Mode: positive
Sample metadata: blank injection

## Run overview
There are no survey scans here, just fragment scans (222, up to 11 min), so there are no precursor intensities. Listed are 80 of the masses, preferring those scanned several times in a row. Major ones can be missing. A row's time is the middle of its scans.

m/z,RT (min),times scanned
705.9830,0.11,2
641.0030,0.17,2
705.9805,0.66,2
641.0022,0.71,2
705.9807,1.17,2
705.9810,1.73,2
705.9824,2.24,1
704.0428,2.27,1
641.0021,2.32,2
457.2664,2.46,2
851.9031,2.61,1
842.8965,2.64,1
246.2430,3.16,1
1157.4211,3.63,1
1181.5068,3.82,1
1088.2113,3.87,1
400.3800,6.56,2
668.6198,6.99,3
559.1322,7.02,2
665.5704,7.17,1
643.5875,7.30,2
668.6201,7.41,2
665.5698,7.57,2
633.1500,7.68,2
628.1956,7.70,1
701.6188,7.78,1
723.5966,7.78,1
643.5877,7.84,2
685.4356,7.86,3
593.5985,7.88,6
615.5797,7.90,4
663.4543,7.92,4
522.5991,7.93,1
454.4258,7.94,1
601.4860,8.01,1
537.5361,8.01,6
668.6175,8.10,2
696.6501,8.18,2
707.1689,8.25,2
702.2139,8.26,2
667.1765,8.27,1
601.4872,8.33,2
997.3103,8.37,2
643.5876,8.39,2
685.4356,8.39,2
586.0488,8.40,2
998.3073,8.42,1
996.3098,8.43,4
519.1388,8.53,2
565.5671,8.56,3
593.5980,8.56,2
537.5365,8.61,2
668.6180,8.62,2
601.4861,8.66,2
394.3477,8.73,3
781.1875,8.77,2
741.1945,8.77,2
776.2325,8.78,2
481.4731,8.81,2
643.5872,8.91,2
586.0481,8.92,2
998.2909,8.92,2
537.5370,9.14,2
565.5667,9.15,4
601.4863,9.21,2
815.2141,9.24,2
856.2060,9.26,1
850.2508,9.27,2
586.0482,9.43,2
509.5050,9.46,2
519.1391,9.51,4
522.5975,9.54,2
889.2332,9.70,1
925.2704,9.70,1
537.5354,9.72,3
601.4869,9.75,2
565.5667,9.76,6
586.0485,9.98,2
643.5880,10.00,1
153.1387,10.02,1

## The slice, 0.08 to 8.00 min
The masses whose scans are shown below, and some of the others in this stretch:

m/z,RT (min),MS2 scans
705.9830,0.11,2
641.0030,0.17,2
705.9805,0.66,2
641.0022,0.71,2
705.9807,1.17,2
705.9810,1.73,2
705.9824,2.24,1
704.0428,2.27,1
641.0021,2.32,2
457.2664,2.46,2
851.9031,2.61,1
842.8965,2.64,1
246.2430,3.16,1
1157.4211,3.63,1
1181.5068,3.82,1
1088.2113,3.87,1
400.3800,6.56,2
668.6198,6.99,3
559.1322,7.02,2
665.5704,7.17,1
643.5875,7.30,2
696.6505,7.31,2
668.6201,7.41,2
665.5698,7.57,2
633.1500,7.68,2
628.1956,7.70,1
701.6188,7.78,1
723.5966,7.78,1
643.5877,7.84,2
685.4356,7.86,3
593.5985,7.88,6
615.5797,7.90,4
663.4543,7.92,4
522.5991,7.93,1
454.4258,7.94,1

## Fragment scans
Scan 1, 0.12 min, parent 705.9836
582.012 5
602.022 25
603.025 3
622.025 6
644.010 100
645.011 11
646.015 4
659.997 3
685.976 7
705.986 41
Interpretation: Formula: undetermined. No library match.

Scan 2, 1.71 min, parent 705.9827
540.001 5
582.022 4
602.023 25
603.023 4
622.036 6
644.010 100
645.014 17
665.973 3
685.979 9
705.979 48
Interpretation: Formula: undetermined. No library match.

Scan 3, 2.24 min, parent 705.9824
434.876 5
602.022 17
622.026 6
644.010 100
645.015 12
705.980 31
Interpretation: Formula: undetermined. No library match.

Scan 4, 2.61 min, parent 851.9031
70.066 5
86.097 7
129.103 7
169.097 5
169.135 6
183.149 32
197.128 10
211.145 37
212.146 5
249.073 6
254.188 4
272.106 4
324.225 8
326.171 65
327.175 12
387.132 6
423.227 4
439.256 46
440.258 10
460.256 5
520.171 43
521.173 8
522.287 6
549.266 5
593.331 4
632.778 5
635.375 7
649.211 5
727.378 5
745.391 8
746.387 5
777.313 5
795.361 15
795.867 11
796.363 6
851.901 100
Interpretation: Low-mass fragments fit 169.097 C8H13N2O2+, 86.097 C5H12N+, 70.066 C4H8N+. Formula: undetermined. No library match.

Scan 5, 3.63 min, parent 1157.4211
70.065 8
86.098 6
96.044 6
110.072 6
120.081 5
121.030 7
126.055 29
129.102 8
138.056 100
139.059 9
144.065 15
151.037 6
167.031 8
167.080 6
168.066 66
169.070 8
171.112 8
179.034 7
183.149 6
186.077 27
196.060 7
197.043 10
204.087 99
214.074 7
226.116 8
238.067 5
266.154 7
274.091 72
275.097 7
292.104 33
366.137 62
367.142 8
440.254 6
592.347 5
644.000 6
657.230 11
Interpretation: Low-mass fragments fit 168.066 C8H10NO3+, 144.065 C6H10NO3+, 138.056 C7H8NO2+, 129.102 C6H13N2O+, 120.081 C8H10N+, 110.072 C5H8N3+, 70.065 C4H8N+. Formula: undetermined. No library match.

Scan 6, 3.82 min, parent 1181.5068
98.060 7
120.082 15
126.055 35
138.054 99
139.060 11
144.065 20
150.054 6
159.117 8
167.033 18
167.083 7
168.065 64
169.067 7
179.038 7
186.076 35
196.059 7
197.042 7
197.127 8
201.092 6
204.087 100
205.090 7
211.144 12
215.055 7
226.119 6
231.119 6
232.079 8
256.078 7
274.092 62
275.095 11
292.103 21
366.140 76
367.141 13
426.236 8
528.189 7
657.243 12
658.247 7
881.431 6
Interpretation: Low-mass fragments fit 159.117 C12H15+, 144.065 C6H10NO3+, 120.082 C8H10N+, 98.060 C5H8NO+. Formula: undetermined. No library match.

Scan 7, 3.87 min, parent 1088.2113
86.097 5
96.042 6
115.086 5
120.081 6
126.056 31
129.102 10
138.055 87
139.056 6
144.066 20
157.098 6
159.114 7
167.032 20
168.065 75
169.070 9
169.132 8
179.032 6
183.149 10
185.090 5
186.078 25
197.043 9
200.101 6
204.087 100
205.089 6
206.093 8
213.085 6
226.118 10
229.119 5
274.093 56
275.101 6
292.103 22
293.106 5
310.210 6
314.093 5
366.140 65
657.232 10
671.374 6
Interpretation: Low-mass fragments fit 157.098 C7H13N2O2+, 144.066 C6H10NO3+, 138.055 C7H8NO2+, 120.081 C8H10N+, 115.086 C5H11N2O+, 86.097 C5H12N+. Formula: undetermined. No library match.

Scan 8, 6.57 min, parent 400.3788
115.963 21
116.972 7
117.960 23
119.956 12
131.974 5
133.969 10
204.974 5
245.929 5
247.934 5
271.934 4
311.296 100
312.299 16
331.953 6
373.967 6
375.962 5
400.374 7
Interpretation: Tentative formulas, best first: C24H50NO3+ 0.08. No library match.

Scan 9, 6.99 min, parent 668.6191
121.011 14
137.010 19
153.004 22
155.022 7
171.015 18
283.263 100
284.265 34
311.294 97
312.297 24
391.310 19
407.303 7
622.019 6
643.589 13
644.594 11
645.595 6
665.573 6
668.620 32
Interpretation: Ion formula probably C41H82NO5+. A better scan would help confirm this.
Fragment ions:
283.263 C18H35O2+
311.294 C20H39O2+
668.620 precursor

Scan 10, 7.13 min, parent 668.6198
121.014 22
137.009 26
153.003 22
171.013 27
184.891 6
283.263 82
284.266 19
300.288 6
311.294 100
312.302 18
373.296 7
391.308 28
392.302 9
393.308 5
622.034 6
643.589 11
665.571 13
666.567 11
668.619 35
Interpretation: Ion formula probably C41H82NO5+.
Fragment ions:
121.014 C3H5O5+
283.263 C18H35O2+
311.294 C20H39O2+
373.296 C21H41O5+
668.619 precursor

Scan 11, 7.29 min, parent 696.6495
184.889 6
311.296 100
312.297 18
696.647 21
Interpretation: Ion formula probably C43H86NO5+.
Fragment ions:
311.296 C20H39O2+
696.647 precursor

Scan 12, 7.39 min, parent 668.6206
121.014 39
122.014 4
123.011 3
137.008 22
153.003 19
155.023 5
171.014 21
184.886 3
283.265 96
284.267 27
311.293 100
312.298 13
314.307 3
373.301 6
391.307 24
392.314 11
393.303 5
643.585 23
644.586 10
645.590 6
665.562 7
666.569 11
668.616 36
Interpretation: The ion is C41H82NO5+.

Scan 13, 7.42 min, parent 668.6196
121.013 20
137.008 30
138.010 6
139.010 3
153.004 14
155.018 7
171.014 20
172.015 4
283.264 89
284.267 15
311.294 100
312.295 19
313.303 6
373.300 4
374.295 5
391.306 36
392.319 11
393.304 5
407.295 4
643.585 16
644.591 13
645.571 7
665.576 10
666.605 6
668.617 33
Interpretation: Ion formula probably C41H82NO5+.
Fragment ions:
121.013 C3H5O5+
283.264 C18H35O2+
311.294 C20H39O2+
668.617 precursor

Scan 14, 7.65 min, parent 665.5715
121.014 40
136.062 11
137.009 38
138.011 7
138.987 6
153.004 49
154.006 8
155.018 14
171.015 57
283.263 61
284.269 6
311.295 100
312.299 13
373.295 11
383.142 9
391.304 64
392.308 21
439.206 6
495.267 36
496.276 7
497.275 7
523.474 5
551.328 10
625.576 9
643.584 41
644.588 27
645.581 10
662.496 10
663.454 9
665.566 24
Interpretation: Low-mass fragments fit 136.062 C5H6N5+. Tentative formulas, best first: C41H77O6+ 0.25. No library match.

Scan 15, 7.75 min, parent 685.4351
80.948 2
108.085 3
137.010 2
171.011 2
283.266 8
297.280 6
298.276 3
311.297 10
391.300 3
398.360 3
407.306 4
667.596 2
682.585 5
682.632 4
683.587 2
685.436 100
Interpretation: The ion is C42H63NaO4P+. This ion alone may not settle the call.

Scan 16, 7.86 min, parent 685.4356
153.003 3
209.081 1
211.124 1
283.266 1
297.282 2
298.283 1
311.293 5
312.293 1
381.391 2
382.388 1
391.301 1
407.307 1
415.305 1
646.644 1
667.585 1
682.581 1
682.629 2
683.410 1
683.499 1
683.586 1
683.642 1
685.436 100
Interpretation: Ion formula probably C42H63NaO4P+. This ion alone may not settle the call.

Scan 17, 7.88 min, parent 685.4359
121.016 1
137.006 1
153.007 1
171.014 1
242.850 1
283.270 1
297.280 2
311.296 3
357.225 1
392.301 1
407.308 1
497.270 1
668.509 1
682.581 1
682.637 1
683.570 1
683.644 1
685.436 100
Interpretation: Ion formula probably C42H63NaO4P+. This ion alone may not settle the call.

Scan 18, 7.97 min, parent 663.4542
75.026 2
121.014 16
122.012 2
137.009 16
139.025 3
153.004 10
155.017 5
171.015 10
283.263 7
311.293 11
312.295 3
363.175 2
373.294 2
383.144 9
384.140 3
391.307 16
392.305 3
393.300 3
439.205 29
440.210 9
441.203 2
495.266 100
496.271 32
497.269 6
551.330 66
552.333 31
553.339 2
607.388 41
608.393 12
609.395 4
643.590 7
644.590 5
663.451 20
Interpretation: [M+H]+ of C42H63O4P, probably Tris(2,4-di-tert-butylphenyl)phosphate, CC(C)(C)c1ccc(OP(=O)(Oc2ccc(C(C)(C)C)cc2C(C)(C)C)Oc2ccc(C(C)(C)C)cc2C(C)(C)C)c(C(C)(C)C)c1.
Fragment ions:
439.205 C26H32O4P+
495.266 C30H40O4P+
551.330 C34H48O4P+
663.451 precursor
Structure candidates for C42H63O4P [M+H]+, most likely first:
Tris(2,4-di-tert-butylphenyl)phosphate, CC(C)(C)c1ccc(OP(=O)(Oc2ccc(C(C)(C)C)cc2C(C)(C)C)Oc2ccc(C(C)(C)C)cc2C(C)(C)C)c(C(C)(C)C)c1 0.81
other 0.19

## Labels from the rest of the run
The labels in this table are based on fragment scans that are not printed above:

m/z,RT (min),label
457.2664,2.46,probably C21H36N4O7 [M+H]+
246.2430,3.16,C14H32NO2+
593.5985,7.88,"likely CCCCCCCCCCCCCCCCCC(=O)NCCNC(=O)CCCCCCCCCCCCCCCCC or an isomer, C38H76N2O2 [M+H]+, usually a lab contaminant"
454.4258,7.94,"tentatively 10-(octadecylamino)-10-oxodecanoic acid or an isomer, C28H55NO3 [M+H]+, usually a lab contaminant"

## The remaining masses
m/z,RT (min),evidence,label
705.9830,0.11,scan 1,unlabelled
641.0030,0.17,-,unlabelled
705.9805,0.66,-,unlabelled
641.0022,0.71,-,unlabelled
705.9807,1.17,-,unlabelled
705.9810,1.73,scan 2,unlabelled
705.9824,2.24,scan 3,unlabelled
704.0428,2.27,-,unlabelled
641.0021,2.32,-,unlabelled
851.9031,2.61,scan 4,unlabelled
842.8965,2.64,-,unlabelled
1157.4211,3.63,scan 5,unlabelled
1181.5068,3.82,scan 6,unlabelled
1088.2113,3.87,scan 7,unlabelled
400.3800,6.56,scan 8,unlabelled
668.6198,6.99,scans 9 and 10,tentatively C41H82NO5+
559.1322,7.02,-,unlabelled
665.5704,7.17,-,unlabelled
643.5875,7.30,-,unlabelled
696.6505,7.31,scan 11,tentatively C43H86NO5+
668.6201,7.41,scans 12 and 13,probably C41H82NO5+
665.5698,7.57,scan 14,unlabelled
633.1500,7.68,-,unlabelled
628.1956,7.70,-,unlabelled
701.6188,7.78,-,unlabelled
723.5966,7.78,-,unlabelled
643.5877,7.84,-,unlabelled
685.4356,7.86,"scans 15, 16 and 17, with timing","probably [M+Na]+ of the molecule that gives 663.4543 (likely Tris(2,4-di-tert-butylphenyl)phosphate), usually a lab contaminant"
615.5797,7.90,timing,"probably [M+Na]+ of the molecule that gives 593.5985 (C38H76N2O2), usually a lab contaminant"
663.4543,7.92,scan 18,"likely Tris(2,4-di-tert-butylphenyl)phosphate, C42H63O4P [M+H]+, usually a lab contaminant"
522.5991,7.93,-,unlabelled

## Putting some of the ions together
- At 7.88 min, 2 masses probably come from one molecule, likely CCCCCCCCCCCCCCCCCC(=O)NCCNC(=O)CCCCCCCCCCCCCCCCC or an isomer (C38H76N2O2), usually a lab contaminant: 593.5985 [M+H]+ and 615.5797 [M+Na]+.
- At 7.92 min, 2 masses probably come from one molecule, likely Tris(2,4-di-tert-butylphenyl)phosphate (C42H63O4P), usually a lab contaminant: 663.4543 [M+H]+ and 685.4356 [M+Na]+.